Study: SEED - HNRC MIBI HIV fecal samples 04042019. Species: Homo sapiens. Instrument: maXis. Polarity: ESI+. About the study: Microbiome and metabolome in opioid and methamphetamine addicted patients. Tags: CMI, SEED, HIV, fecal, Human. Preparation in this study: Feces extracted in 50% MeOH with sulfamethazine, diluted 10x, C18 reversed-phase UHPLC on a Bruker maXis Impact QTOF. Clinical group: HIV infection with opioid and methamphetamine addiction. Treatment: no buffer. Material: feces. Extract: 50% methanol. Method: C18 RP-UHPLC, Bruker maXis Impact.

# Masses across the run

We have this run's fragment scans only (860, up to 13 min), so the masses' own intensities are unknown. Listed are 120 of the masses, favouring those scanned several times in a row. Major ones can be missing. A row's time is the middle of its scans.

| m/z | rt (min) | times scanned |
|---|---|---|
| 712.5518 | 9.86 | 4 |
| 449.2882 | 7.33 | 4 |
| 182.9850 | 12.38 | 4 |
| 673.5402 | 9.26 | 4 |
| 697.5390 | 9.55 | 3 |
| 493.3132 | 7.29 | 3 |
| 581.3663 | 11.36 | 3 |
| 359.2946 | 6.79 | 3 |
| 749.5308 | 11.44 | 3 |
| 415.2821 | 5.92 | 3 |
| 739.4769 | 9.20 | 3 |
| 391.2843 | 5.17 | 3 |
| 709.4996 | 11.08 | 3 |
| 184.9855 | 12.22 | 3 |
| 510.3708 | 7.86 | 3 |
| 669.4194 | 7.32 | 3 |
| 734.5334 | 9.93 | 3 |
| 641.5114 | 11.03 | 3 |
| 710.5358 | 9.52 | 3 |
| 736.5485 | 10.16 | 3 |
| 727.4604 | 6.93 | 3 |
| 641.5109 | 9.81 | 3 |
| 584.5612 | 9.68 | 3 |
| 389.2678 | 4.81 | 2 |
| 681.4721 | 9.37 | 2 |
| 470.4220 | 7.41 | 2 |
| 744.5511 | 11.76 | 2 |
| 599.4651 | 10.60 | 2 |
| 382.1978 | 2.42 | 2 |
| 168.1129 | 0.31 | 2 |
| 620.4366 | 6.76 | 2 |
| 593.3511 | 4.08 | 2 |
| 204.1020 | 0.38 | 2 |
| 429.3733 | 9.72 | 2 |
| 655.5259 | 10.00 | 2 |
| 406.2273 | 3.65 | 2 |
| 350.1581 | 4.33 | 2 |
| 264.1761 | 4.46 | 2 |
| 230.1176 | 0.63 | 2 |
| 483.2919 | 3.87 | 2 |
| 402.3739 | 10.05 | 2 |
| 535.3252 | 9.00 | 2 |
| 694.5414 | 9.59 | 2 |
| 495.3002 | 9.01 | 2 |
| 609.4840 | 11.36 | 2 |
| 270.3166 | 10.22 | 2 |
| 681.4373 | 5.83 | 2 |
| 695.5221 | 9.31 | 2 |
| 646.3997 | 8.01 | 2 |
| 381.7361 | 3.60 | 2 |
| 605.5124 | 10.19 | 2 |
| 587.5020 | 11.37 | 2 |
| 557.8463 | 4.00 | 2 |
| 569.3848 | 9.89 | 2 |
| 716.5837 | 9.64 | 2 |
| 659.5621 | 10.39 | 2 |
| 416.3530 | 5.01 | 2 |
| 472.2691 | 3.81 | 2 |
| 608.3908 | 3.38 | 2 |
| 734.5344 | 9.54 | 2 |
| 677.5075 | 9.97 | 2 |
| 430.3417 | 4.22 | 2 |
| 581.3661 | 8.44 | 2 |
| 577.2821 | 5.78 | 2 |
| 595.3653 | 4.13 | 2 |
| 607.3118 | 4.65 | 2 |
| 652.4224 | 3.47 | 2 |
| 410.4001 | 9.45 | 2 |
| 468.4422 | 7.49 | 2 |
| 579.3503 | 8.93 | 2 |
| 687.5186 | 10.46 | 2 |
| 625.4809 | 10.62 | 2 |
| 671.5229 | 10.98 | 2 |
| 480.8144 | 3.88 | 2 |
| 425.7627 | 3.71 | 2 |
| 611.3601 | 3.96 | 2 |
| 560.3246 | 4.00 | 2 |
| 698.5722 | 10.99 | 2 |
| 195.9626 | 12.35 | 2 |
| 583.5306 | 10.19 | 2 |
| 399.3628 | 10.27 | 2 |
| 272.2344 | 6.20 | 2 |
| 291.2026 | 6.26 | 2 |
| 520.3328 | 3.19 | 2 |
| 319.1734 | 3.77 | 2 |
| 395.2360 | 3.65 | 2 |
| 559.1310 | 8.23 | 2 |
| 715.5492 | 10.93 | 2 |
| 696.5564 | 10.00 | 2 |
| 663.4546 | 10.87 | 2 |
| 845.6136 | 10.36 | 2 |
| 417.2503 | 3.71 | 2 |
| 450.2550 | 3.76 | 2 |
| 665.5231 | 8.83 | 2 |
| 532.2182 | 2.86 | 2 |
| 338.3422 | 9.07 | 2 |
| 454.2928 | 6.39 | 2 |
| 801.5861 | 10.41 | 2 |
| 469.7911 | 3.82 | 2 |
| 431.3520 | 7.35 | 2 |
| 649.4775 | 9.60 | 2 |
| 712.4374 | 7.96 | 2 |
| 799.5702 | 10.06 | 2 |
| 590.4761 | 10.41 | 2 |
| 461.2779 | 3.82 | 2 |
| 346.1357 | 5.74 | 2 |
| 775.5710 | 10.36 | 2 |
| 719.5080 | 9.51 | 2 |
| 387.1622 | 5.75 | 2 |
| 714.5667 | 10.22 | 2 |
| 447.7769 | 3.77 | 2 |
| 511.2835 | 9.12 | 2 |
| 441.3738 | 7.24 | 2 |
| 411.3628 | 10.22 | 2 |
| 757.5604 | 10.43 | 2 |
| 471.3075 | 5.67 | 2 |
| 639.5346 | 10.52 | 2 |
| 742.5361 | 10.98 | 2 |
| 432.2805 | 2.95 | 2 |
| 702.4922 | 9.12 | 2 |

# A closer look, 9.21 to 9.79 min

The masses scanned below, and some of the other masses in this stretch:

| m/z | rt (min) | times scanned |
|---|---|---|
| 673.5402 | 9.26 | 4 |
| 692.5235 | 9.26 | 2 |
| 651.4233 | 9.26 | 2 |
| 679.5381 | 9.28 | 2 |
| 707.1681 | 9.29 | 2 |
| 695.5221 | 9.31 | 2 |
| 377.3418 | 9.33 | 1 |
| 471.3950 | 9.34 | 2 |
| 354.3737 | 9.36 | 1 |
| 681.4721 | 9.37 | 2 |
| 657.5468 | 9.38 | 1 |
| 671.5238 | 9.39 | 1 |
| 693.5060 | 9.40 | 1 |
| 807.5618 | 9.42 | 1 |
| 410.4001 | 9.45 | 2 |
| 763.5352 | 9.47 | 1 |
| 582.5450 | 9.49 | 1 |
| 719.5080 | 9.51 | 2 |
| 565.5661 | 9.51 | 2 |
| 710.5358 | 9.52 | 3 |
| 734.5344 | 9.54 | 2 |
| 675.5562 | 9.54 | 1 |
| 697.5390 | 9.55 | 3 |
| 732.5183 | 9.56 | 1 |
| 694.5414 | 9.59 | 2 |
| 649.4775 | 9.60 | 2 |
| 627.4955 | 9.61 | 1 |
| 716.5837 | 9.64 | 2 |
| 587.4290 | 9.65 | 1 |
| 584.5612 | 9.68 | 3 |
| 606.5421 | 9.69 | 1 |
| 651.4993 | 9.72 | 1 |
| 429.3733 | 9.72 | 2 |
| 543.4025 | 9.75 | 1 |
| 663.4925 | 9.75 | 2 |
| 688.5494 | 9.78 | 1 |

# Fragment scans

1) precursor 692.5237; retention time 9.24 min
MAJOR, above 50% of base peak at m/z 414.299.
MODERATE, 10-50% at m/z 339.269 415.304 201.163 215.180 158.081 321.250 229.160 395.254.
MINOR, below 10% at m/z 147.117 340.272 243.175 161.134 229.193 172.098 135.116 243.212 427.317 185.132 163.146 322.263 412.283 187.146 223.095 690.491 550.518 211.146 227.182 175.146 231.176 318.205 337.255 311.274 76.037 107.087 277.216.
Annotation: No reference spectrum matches. Tentative formulas, best first: C39H70N3O7+ 0.15. Small ions: 172.098 C8H14NO3+, 158.081 C7H12NO3+, 147.117 C11H15+, 135.116 C10H15+.

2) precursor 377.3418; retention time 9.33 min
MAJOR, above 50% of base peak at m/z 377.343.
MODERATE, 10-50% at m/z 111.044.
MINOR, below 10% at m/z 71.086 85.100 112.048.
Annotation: Likely 5-Nonadecylresorcinol, CCCCCCCCCCCCCCCCCCCc1cc(O)cc(O)c1 or a close isomer (C25H44O2, [M+H]+). Class: Phenols.
Peak formulas, by exact mass:
m/z 377.343 precursor
m/z 111.044 C6H7O2+
m/z 71.086 C5H11+

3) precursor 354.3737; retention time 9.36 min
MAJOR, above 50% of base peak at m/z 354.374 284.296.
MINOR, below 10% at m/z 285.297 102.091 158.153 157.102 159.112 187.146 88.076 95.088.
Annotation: C23H48NO+; most likely C23H47NO as [M+H]+. No structure assigned. Class: Fatty Acyls.
Peak formulas, by exact mass:
m/z 354.374 precursor
m/z 284.296 C18H38NO+
m/z 102.091 C5H12NO+
m/z 88.076 C4H10NO+

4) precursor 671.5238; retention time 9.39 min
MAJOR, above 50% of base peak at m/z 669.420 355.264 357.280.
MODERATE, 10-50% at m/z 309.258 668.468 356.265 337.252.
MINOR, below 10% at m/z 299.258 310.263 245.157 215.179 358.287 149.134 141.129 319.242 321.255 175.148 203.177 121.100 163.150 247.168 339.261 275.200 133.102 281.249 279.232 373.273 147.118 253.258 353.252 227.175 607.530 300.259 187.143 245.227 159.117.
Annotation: C42H71O6+; most likely C42H70O6 as [M+H]+. No structure assigned. Class: Steroids and steroid derivatives. A better scan would help confirm this.
Peak formulas, by exact mass:
m/z 357.280 C24H37O2+
m/z 355.264 C24H35O2+
m/z 337.252 C24H33O+
m/z 319.242 C24H31+
m/z 309.258 C23H33+
m/z 299.258 C18H35O3+
m/z 281.249 C18H33O2+
m/z 275.200 C18H27O2+
m/z 215.179 C16H23+
m/z 175.148 C13H19+
m/z 133.102 C10H13+

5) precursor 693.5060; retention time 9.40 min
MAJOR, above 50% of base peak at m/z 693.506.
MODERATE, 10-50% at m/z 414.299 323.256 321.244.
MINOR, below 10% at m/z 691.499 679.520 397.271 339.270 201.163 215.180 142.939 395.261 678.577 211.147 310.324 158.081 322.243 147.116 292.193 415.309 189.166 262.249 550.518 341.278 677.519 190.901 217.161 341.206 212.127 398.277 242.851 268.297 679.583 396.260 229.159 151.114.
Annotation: Comes out with scan 4, and together they fit one molecule, C42H70O6, as [M+H]+ there and [M+Na]+ here. So this ion is probably C42H70NaO6+.

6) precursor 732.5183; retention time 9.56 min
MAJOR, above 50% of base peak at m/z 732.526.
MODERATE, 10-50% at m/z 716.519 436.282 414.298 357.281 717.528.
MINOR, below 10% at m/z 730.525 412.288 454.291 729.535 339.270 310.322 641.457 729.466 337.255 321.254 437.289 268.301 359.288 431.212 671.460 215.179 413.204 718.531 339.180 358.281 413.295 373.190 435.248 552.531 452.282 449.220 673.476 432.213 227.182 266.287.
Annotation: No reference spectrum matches. No formula scored well. Losses from the precursor: C3H9NO2 to 641.457.

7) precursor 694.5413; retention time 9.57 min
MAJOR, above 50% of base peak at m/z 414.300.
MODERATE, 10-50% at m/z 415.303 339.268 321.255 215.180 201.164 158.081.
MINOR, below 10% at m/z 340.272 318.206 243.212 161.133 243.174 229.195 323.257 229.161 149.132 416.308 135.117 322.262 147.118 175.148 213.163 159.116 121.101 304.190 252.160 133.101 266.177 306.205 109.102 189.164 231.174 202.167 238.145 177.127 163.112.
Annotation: Tentatively CCCCCC=CCC=CCCCCCCCC(=O)OC1CCC2(C)C(CCC3C2CC(O)C2(C)C(C(C)CCC(=O)NCC(=O)O)CCC32)C1 or a related isomer (C44H73NO6, [M+H-H2O]+).
Peak formulas, by exact mass:
m/z 414.300 C26H40NO3+
m/z 339.268 C24H35O+
m/z 323.257 C20H35O3+
m/z 318.206 C19H28NO3+
m/z 243.212 C18H27+
m/z 243.174 C17H23O+
m/z 229.195 C17H25+
m/z 215.180 C16H23+
m/z 201.164 C15H21+
m/z 161.133 C12H17+
m/z 158.081 C7H12NO3+
m/z 149.132 C11H17+

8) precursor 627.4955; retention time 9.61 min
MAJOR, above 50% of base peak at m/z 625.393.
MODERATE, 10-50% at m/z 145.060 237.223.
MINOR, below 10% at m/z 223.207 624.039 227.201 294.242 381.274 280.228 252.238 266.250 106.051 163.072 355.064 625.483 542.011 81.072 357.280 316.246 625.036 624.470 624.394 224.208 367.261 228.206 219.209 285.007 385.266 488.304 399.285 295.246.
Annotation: Tentative composition C35H67N2O7+. Some main peaks are unassigned, so the spectrum may be mixed.

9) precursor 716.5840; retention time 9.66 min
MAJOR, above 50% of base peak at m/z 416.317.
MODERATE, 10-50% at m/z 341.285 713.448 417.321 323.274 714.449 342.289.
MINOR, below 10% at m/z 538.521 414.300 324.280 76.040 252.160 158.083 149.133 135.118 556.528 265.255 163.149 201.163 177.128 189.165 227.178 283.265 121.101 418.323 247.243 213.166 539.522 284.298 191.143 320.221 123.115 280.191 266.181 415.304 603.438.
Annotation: Tentative composition C44H78NO6+.
Chance of each structure for C44H77NO6 [M+H]+:
CCCCCCC(O)CCCCCCCCCCC(=O)OC1CCC2(C)C(CCC3C2CCC2(C)C(C(C)CCC(=O)NCC(=O)O)CCC32)C1 (in silico), p=0.18
other, p=0.82
Peak formulas, by exact mass:
m/z 538.521 C34H68NO3+
m/z 416.317 C26H42NO3+
m/z 414.300 C26H40NO3+
m/z 341.285 C24H37O+
m/z 323.274 C24H35+
m/z 252.160 C14H22NO3+
m/z 149.133 C11H17+
m/z 76.040 C2H6NO2+

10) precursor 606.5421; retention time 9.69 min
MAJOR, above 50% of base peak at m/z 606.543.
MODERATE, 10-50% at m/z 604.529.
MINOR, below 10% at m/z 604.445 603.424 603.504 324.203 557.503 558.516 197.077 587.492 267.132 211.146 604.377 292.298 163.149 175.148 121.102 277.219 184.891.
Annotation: Composition C36H73NNaO4+; not identified further. This ion alone may not settle the call.

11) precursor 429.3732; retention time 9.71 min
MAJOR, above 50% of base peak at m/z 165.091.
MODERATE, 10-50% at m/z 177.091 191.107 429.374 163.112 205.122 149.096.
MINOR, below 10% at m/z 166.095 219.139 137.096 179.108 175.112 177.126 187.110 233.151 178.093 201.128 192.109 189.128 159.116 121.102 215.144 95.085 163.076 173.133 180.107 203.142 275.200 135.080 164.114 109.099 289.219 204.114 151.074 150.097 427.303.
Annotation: C29H49O2+; most likely C29H48O2 as [M+H]+. No structure assigned. Class: Prenol lipids.
Peak formulas, by exact mass:
m/z 429.374 precursor
m/z 219.139 C14H19O2+
m/z 205.122 C13H17O2+
m/z 201.128 C14H17O+
m/z 191.107 C12H15O2+
m/z 179.108 C11H15O2+
m/z 177.091 C11H13O2+
m/z 175.112 C12H15O+
m/z 165.091 C10H13O2+
m/z 163.112 C11H15O+
m/z 149.096 C10H13O+
m/z 137.096 C9H13O+

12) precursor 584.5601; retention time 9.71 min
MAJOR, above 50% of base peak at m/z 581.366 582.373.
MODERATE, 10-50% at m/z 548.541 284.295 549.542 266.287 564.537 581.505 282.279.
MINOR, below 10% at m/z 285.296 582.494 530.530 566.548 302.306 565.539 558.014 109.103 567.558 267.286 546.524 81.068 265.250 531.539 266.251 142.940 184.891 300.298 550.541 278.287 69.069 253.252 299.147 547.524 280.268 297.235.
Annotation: Composition C36H74NO4+; not identified further. A better scan would help confirm this. Some main peaks are unassigned, so the spectrum may be mixed.

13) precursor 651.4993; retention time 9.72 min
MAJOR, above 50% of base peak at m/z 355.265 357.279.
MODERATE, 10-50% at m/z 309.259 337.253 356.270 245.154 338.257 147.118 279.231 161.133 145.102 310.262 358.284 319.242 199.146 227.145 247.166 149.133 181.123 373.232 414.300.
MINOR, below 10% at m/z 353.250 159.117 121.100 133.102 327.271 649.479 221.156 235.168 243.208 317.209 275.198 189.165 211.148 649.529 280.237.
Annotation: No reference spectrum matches. No formula scored well. Small ions: 161.133 C12H17+, 159.117 C12H15+, 147.118 C11H15+, 145.102 C11H13+, 133.102 C10H13+.

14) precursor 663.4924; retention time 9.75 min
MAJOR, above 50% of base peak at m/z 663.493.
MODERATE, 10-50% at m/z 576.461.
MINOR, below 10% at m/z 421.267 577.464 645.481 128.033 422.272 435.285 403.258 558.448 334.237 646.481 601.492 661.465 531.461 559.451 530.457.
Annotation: Tentatively Topostin D (D640), CCCCCCCCCCCCCC(CC(=O)NCC(=O)NC(CO)C(=O)O)OC(=O)CCCCCCCCCCCC(C)C or a related isomer (C36H68N2O7, [M+Na]+). Class: Carboxylic acids and derivatives.
Peak formulas, by exact mass:
m/z 663.493 precursor
m/z 645.481 C36H66N2NaO6+
m/z 601.492 C35H66N2NaO4+
m/z 558.448 C33H61NNaO4+
m/z 531.461 C31H63O6+
m/z 435.285 C22H40N2NaO5+
m/z 421.267 C21H38N2NaO5+
m/z 403.258 C21H36N2NaO4+
m/z 128.033 C3H7NNaO3+

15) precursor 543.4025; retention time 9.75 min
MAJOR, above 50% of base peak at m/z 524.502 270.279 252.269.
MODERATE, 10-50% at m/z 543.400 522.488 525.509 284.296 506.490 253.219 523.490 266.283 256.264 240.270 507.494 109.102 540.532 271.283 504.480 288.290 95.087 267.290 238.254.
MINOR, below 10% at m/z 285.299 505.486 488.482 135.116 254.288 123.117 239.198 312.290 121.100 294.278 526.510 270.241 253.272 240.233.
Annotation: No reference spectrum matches. No formula scored well. Small ions: 123.117 C9H15+, 121.100 C9H13+.

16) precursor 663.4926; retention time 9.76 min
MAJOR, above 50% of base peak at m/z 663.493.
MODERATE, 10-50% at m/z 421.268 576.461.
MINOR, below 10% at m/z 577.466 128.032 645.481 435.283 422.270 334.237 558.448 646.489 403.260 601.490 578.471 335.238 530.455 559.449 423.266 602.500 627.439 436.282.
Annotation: Tentatively Topostin D (D640), CCCCCCCCCCCCCC(CC(=O)NCC(=O)NC(CO)C(=O)O)OC(=O)CCCCCCCCCCCC(C)C or a related isomer (C36H68N2O7, [M+Na]+). Class: Carboxylic acids and derivatives.
Peak formulas, by exact mass:
m/z 663.493 precursor
m/z 646.489 C36H67N2NaO6+•
m/z 645.481 C36H66N2NaO6+
m/z 601.490 C35H66N2NaO4+
m/z 558.448 C33H61NNaO4+
m/z 435.283 C22H40N2NaO5+
m/z 421.268 C21H38N2NaO5+
m/z 334.237 C20H32NO3+
m/z 128.032 C3H7NNaO3+

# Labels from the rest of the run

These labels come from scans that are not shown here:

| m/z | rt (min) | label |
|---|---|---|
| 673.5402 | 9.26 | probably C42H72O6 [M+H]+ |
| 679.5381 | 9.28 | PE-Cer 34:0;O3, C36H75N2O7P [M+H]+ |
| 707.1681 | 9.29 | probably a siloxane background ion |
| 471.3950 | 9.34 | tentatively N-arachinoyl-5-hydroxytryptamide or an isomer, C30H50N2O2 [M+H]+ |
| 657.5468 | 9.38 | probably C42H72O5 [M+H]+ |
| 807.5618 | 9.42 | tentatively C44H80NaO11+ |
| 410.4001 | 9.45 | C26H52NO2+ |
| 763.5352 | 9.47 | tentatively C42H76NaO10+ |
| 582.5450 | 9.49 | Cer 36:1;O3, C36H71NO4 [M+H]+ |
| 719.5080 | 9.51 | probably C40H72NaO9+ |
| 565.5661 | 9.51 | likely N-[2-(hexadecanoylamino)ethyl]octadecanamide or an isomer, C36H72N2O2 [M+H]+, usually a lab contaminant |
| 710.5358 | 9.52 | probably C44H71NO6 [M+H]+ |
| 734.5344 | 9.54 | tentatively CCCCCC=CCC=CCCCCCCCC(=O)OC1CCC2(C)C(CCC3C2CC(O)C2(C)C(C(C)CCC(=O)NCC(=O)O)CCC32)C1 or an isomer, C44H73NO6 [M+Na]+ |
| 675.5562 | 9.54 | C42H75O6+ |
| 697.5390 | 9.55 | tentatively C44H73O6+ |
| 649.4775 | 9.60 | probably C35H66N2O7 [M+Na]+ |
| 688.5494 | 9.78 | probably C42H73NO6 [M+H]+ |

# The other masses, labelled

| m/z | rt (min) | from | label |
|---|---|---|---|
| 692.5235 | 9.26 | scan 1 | unknown |
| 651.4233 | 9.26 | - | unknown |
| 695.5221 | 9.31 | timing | probably [M+Na]+ of the molecule that gives 673.5402 (C42H72O6) |
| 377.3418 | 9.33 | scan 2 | likely 5-Nonadecylresorcinol or an isomer, C25H44O2 [M+H]+ |
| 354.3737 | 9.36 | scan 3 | probably C23H47NO [M+H]+ |
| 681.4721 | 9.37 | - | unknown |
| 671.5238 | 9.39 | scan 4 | probably C42H70O6 [M+H]+ |
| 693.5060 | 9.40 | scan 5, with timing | probably [M+Na]+ of the molecule that gives 671.5238 (C42H70O6) |
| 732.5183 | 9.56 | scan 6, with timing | probably [M+Na]+ of the molecule that gives 710.5358 (C44H71NO6) |
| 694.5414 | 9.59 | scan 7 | tentatively CCCCCC=CCC=CCCCCCCCC(=O)OC1CCC2(C)C(CCC3C2CC(O)C2(C)C(C(C)CCC(=O)NCC(=O)O)CCC32)C1 or an isomer, C44H73NO6 [M+H-H2O]+ |
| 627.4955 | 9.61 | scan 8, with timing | probably [M+H]+ of the molecule that gives 649.4775 (C35H66N2O7) |
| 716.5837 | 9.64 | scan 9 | tentatively C44H78NO6+ |
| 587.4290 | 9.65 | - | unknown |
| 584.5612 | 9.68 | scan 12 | probably C36H74NO4+ (the spectrum may be mixed) |
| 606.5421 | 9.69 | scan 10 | probably C36H73NNaO4+ |
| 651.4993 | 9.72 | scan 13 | unknown |
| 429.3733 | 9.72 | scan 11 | probably C29H48O2 [M+H]+ |
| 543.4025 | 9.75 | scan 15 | unknown |
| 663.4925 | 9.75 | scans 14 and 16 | tentatively Topostin D (D640) or an isomer, C36H68N2O7 [M+Na]+ |

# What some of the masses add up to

- At 9.26 min, 2 masses probably come from one molecule, C42H72O6: 673.5402 [M+H]+ and 695.5221 [M+Na]+.
- At 9.39 min, 2 masses probably come from one molecule, C42H70O6: 671.5238 [M+H]+ and 693.5060 [M+Na]+.
- At 9.52 min, 2 masses probably come from one molecule, C44H71NO6: 710.5358 [M+H]+ and 732.5183 [M+Na]+.
- At 9.60 min, 2 masses probably come from one molecule, C35H66N2O7: 649.4775 [M+Na]+ and 627.4955 [M+H]+.